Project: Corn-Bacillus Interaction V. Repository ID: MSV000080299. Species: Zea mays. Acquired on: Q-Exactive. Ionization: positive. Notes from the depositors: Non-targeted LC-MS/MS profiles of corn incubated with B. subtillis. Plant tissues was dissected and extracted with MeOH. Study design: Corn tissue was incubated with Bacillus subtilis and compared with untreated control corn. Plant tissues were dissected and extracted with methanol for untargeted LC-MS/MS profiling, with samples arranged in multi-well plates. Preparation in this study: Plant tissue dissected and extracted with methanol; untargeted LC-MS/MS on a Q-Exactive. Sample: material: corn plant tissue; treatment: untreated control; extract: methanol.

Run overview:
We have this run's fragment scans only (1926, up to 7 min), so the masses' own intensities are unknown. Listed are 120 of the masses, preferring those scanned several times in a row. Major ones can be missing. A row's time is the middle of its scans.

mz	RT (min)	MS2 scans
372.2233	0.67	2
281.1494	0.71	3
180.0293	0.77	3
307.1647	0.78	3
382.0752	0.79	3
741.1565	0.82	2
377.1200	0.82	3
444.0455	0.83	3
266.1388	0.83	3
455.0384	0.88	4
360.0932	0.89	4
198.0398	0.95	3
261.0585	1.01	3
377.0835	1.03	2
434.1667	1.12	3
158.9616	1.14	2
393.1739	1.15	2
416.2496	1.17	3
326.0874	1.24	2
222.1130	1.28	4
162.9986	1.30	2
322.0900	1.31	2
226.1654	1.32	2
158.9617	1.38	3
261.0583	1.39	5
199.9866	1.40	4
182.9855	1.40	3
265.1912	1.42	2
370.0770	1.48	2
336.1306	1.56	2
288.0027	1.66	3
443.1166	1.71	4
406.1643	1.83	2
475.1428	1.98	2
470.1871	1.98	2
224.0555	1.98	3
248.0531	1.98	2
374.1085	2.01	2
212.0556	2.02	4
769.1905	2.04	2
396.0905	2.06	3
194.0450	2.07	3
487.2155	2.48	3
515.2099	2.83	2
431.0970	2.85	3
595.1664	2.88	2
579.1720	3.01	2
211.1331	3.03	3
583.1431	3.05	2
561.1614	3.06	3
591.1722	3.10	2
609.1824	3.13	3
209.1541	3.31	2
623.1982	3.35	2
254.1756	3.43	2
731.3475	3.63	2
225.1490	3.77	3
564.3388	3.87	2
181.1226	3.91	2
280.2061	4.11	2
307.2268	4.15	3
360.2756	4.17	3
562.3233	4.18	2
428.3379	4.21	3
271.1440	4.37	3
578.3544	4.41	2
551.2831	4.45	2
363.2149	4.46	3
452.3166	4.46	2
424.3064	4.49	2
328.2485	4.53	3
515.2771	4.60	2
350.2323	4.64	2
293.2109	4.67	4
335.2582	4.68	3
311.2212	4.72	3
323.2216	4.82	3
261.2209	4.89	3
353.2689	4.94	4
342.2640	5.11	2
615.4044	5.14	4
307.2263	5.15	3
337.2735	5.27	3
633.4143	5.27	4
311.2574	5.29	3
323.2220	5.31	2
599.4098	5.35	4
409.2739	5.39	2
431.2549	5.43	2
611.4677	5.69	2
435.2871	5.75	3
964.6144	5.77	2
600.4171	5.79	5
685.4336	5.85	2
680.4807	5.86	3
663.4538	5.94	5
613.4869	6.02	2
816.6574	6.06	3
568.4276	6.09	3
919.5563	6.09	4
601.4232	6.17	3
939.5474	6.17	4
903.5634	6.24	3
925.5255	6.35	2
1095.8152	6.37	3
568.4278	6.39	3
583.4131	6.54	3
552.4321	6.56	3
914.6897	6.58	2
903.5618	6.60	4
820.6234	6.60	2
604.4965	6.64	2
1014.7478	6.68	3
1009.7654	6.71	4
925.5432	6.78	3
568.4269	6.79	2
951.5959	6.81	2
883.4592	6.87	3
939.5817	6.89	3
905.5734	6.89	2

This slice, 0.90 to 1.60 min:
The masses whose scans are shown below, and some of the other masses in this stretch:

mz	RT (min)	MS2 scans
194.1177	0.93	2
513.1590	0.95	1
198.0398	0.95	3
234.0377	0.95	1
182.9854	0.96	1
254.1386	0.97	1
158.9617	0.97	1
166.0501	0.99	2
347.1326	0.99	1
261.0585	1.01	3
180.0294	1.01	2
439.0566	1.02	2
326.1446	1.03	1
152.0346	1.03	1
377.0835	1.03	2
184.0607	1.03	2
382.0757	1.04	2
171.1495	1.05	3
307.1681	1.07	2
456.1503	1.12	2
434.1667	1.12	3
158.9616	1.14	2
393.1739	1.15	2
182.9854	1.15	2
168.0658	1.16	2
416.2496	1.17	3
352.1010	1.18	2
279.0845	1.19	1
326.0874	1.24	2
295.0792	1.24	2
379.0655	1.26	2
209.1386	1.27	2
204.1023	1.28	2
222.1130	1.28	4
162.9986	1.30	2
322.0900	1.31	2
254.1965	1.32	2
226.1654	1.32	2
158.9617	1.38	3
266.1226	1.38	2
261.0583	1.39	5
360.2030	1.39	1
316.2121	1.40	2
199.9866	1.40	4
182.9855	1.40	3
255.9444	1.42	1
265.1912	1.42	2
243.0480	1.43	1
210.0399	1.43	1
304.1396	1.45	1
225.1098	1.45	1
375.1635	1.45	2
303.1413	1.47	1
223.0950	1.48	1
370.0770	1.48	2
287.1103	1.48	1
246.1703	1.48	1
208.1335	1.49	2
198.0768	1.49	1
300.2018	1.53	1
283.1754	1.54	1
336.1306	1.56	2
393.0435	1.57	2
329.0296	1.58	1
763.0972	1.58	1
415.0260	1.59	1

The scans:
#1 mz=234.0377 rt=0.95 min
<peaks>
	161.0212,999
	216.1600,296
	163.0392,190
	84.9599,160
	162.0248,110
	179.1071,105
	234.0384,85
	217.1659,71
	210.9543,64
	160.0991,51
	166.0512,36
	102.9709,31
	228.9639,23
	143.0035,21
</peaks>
[M+Na]+ of C9H9NO5, probably DIMBOA, COc1ccc2c(c1)OC(O)C(=O)N2O. Confidence 0.73. Class: Benzoxazines. Another ion of the same compound would help confirm this.
Annotated peaks:
m/z 234.0384 C9H9NNaO5+ precursor
m/z 163.0392 C9H7O3+ loss of H2NNaO2
m/z 161.0212 C7H6NaO3+ loss of C2H3NO2

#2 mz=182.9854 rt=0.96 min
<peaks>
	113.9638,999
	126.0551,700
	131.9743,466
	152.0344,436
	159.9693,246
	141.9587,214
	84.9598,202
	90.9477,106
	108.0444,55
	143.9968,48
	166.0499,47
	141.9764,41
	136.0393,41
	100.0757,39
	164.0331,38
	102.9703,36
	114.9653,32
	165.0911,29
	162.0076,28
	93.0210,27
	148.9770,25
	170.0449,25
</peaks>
Likely inorganic or metal-containing ion. Confidence 0.80.

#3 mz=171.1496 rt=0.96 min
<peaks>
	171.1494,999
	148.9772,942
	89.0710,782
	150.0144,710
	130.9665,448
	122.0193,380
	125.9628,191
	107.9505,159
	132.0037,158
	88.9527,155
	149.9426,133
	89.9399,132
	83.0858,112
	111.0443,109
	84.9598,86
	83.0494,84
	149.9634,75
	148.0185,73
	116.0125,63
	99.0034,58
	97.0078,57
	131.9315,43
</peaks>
Best ion formula, uncertain: C9H19N2O+. A better scan would help confirm this. Some main peaks are unassigned, so the spectrum may be mixed.

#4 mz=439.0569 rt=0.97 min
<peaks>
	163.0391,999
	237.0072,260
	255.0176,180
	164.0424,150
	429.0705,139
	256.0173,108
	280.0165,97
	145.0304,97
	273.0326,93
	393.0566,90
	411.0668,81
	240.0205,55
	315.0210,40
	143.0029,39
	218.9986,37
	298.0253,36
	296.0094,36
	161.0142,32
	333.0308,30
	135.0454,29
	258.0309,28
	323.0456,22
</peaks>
Likely calcium adduct ion: CaC17H19O11+. Confidence 0.75.

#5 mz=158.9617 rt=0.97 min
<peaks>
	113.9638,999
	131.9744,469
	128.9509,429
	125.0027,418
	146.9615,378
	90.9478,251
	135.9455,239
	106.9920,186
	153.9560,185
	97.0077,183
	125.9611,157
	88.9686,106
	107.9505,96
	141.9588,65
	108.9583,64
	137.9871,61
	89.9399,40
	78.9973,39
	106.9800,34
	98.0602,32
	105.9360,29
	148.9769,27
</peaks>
Likely salt cluster ion. Confidence 0.80.

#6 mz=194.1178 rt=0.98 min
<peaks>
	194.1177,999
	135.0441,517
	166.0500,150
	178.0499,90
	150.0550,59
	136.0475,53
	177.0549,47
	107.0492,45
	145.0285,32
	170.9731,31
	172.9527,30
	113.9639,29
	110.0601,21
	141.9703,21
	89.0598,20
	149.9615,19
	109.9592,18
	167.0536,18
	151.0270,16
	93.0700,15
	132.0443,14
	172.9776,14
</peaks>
C11H16NO2+; most likely C11H15NO2 as [M+H]+. No structure assigned. Confidence 0.71.
Annotated peaks:
m/z 194.1177 C11H16NO2+ precursor
m/z 150.0550 C8H8NO2+ loss of C3H8
m/z 135.0441 C8H7O2+ loss of C3H9N
m/z 107.0492 C7H7O+ loss of C4H9NO

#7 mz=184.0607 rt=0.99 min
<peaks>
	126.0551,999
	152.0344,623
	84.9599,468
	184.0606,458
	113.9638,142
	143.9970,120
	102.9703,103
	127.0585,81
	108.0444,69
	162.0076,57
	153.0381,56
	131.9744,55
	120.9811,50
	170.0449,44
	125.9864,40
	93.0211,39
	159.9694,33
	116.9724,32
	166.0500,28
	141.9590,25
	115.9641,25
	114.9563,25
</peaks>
C8H10NO4+; most likely C8H9NO4 as [M+H]+. No structure assigned. Confidence 0.87.
Annotated peaks:
m/z 184.0606 C8H10NO4+ precursor
m/z 170.0449 C7H8NO4+ loss of CH2
m/z 152.0344 C7H6NO3+ loss of CH4O
m/z 126.0551 C6H8NO2+ loss of C2H2O2
m/z 108.0444 C6H6NO+ loss of C2H4O3

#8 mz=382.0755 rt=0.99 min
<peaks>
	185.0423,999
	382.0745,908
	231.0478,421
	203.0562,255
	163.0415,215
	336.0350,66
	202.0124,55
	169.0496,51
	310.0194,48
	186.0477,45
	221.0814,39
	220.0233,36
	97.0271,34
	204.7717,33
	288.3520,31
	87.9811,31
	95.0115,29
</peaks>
C14H17NNaO10+; most likely C14H17NO10 as [M+Na]+. No structure assigned. Another ion of the same compound would help confirm this. Confidence 0.79.
Annotated peaks:
m/z 382.0745 C14H17NNaO10+ precursor
m/z 231.0478 C7H12NaO7+
m/z 203.0562 C8H11O6+
m/z 185.0423 C6H10NaO5+
m/z 169.0496 C8H9O4+

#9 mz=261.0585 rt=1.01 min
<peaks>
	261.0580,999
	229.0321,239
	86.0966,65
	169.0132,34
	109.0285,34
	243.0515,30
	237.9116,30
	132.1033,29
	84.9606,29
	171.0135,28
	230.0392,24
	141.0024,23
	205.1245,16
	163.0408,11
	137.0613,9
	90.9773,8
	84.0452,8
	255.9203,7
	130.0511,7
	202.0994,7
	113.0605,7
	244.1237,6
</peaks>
Neutral losses: CH4O to 229.0321. By mass alone: 109.0285 C6H5O2+. No confident formula. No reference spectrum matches.

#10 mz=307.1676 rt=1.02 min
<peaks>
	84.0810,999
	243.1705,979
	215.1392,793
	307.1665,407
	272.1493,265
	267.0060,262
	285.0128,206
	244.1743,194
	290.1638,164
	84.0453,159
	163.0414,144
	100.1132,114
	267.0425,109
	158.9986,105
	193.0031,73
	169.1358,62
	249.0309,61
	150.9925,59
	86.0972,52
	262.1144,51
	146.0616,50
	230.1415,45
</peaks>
By mass alone: 86.0972 C5H12N+, 84.0810 C5H10N+, 84.0453 C4H6NO+. Commonly read as 84.0810 (lysine or pipecolate immonium), 84.0453 (glutamate or glutamine fragment), though other structures fit. Candidate ion formulas, none certain: C13H27N2O4S+ 0.08. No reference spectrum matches.

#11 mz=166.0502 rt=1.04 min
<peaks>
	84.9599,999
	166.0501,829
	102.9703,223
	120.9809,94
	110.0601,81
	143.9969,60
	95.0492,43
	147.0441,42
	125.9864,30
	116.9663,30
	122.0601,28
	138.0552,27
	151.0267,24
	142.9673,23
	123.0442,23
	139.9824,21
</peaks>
Likely calcium adduct ion: CaC2H12N3O3+. Confidence 0.59.

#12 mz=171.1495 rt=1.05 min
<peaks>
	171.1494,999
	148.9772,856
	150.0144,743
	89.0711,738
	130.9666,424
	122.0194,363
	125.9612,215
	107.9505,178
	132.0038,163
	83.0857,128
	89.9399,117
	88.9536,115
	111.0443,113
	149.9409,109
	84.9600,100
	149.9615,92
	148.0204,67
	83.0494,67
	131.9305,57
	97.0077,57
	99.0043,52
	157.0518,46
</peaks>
Best ion formula, uncertain: C9H19N2O+. A better scan would help confirm this. Some main peaks are unassigned, so the spectrum may be mixed.

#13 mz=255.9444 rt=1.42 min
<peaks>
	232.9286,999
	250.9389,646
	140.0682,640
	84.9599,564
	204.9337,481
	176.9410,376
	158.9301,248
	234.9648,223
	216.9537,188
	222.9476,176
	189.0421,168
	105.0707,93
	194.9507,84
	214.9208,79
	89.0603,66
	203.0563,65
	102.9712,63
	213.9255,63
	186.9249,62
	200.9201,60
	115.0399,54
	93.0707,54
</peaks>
Likely inorganic or metal-containing ion. Confidence 0.80.

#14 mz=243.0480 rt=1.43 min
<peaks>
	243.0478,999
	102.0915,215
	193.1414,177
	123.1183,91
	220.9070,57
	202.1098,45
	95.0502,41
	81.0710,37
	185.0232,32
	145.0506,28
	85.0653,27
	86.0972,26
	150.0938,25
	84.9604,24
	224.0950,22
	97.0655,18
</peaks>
By mass alone: 85.0653 C5H9O+. No confident formula. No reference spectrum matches.

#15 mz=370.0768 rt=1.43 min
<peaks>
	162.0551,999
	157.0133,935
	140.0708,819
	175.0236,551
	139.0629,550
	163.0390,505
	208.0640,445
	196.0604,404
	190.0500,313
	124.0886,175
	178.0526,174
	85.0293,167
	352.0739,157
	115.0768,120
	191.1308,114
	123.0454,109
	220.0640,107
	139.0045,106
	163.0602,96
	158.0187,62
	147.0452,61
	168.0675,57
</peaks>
Best ion formula, uncertain: C15H16NO10+. A better scan would help confirm this. Confidence 0.86.
Annotated peaks:
m/z 196.0604 C9H10NO4+
m/z 190.0500 C10H8NO3+
m/z 175.0236 C6H7O6+
m/z 163.0390 C9H7O3+
m/z 162.0551 C9H8NO2+
m/z 157.0133 C6H5O5+
m/z 140.0708 C7H10NO2+
m/z 139.0629 C7H9NO2+•
m/z 85.0293 C4H5O2+

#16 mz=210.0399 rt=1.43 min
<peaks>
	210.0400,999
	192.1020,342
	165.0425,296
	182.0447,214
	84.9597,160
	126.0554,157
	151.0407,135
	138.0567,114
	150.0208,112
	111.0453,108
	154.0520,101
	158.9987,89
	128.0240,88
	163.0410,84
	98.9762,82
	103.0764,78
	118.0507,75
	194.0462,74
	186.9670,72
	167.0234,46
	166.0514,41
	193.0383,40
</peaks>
The ion is C9H8NO5+. A better scan would help confirm this.

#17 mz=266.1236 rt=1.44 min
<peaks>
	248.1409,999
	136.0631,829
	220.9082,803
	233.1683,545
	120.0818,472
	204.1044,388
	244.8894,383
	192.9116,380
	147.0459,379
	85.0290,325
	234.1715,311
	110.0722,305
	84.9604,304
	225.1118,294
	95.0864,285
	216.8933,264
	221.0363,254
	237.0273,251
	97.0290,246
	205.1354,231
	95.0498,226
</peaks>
By mass alone: 95.0864 C7H11+, 95.0498 C6H7O+, 85.0290 C4H5O2+. No confident formula. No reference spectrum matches.

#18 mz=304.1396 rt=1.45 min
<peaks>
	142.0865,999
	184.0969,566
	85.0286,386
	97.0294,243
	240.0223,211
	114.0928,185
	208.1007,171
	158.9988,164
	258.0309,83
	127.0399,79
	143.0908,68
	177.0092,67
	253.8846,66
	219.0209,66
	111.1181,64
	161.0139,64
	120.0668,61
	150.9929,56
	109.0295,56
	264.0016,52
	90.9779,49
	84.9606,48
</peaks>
Best ion formula, uncertain: C13H22NO7+. Confidence 0.82.
Annotated peaks:
m/z 184.0969 C9H14NO3+
m/z 142.0865 C7H12NO2+
m/z 127.0399 C6H7O3+
m/z 109.0295 C6H5O2+
m/z 97.0294 C5H5O2+
m/z 85.0286 C4H5O2+

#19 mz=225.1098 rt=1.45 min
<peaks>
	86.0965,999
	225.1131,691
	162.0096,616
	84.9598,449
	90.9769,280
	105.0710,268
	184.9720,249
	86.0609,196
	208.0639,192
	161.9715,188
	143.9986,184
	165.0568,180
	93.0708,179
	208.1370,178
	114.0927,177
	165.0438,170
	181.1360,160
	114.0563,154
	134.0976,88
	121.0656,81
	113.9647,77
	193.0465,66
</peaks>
By mass alone: 86.0965 C5H12N+, 86.0609 C4H8NO+. Commonly read as 86.0965 (leucine or isoleucine immonium), though other structures fit. No confident formula. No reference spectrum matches.

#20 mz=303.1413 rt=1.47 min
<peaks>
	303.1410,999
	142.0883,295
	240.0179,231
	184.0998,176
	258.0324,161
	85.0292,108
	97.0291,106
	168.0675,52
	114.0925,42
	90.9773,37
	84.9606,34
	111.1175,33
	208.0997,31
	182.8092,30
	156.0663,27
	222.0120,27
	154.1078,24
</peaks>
By mass alone: 111.1175 C8H15+, 97.0291 C5H5O2+, 85.0292 C4H5O2+. No confident formula. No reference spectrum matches.

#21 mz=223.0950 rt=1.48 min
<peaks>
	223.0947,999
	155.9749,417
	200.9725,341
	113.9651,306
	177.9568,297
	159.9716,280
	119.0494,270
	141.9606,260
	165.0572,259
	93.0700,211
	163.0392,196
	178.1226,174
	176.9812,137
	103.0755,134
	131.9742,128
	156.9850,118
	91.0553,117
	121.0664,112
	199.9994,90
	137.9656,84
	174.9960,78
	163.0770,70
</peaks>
C10H16NaO4+; most likely C10H16O4 as [M+Na]+. No structure assigned. Some main peaks are unassigned, so the spectrum may be mixed.

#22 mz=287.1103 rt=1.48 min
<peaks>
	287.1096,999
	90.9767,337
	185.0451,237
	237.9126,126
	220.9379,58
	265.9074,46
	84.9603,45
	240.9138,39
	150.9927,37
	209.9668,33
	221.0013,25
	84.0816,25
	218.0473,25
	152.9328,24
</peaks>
Best ion formula, uncertain: C11H20NaO7+. A better scan would help confirm this.

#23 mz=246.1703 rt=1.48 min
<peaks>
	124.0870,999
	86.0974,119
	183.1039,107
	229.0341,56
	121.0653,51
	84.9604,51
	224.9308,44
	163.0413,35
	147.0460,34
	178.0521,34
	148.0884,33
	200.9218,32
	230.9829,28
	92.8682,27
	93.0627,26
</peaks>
Best ion formula, uncertain: C12H24NO4+. The call may need more than this one scan.

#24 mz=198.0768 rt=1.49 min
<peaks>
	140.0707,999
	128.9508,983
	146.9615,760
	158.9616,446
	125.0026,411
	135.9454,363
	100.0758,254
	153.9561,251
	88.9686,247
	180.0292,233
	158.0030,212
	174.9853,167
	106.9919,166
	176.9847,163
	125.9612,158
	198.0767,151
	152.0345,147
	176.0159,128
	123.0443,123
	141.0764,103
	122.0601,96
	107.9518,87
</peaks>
Best ion formula, uncertain: C9H12NO4+. A better scan would help confirm this. Some main peaks are unassigned, so the spectrum may be mixed.

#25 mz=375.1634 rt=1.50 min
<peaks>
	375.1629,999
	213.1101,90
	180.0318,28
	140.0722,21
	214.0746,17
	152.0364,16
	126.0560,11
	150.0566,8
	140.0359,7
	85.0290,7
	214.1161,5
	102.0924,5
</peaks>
Neutral losses: C6H10O5 to 213.1101. By mass alone: 85.0290 C4H5O2+. No confident formula. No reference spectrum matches.

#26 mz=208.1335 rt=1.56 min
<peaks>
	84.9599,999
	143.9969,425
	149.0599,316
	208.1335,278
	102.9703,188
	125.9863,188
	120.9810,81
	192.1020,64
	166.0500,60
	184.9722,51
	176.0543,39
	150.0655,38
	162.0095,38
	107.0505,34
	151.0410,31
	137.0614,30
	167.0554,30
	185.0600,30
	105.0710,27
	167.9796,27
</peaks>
Best ion formula, uncertain: C12H18NO2+. Some main peaks are unassigned, so the spectrum may be mixed.

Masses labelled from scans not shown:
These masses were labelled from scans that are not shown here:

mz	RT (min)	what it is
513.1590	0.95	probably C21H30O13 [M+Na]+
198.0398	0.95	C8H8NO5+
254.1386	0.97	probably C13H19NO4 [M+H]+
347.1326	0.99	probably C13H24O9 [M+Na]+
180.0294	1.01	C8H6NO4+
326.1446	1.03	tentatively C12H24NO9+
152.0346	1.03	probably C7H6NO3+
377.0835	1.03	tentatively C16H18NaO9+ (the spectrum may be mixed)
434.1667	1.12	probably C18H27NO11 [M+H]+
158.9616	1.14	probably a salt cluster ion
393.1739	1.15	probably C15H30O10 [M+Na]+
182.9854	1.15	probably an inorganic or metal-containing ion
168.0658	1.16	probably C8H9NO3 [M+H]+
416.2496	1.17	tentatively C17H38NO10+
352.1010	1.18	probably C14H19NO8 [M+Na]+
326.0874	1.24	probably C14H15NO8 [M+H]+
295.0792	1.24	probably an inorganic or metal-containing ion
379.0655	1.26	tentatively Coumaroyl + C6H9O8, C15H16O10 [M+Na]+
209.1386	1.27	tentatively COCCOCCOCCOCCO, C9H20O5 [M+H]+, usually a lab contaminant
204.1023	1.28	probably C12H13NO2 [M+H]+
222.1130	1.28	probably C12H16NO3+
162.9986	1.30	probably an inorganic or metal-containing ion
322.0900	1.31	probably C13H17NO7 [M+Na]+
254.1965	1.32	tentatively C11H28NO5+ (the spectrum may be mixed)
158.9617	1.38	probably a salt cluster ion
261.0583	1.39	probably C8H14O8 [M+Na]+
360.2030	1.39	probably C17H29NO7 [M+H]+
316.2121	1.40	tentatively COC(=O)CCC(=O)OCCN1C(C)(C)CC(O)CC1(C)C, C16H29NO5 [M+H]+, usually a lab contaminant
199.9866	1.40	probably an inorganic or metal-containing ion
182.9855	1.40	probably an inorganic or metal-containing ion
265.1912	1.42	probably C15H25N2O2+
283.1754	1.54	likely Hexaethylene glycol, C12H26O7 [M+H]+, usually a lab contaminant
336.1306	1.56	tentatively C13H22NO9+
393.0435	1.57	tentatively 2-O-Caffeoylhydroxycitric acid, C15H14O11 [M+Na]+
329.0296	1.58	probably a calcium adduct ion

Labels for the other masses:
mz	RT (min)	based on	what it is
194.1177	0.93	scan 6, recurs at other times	probably C11H15NO2 [M+H]+ (perhaps background, or a peak's tail)
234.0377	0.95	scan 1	likely DIMBOA, C9H9NO5 [M+Na]+
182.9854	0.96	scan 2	probably an inorganic or metal-containing ion
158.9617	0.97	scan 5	probably a salt cluster ion
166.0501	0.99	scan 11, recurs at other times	probably a calcium adduct ion (perhaps background, or a peak's tail)
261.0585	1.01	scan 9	unknown
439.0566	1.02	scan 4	probably a calcium adduct ion
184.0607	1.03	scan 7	probably C8H9NO4 [M+H]+
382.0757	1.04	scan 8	probably C14H17NO10 [M+Na]+
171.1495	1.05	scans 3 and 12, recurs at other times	tentatively C9H19N2O+ (the spectrum may be mixed) (perhaps background, or a peak's tail)
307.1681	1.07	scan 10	unknown
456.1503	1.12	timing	probably [M+Na]+ of the molecule that gives 434.1667 (C18H27NO11)
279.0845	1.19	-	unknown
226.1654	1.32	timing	probably [M+NH4]+ of the molecule that gives 209.1386 (tentatively COCCOCCOCCOCCO), usually a lab contaminant
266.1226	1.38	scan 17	unknown
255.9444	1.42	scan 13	probably an inorganic or metal-containing ion
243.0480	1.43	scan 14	unknown
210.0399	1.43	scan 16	probably C9H8NO5+
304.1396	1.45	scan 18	tentatively C13H22NO7+
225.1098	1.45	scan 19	unknown
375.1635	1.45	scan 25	unknown
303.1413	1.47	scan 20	unknown
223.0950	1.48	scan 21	probably C10H16O4 [M+Na]+ (the spectrum may be mixed)
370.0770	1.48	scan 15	tentatively C15H16NO10+
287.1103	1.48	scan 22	tentatively C11H20NaO7+
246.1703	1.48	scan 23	tentatively C12H24NO4+
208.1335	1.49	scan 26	tentatively C12H18NO2+ (the spectrum may be mixed)
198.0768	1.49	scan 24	tentatively C9H12NO4+ (the spectrum may be mixed)
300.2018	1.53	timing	probably [M+NH4]+ of the molecule that gives 283.1754 (likely Hexaethylene glycol), usually a lab contaminant
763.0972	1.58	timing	probably [2M+Na]+ of the molecule that gives 393.0435 (tentatively 2-O-Caffeoylhydroxycitric acid)
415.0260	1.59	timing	probably [M+2Na-H]+ of the molecule that gives 393.0435 (tentatively 2-O-Caffeoylhydroxycitric acid)

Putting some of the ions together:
- At 1.12 min, 2 masses probably come from one molecule, C18H27NO11: 434.1667 [M+H]+ and 456.1503 [M+Na]+.
- At 1.27 min, 2 masses probably come from one molecule, tentatively COCCOCCOCCOCCO (C9H20O5), usually a lab contaminant: 209.1386 [M+H]+ and 226.1654 [M+NH4]+.
- At 1.54 min, 2 masses probably come from one molecule, likely Hexaethylene glycol (C12H26O7), usually a lab contaminant: 283.1754 [M+H]+ and 300.2018 [M+NH4]+.
- At 1.57 min, 3 masses probably come from one molecule, tentatively 2-O-Caffeoylhydroxycitric acid (C15H14O11): 393.0435 [M+Na]+, 415.0260 [M+2Na-H]+ and 763.0972 [2M+Na]+.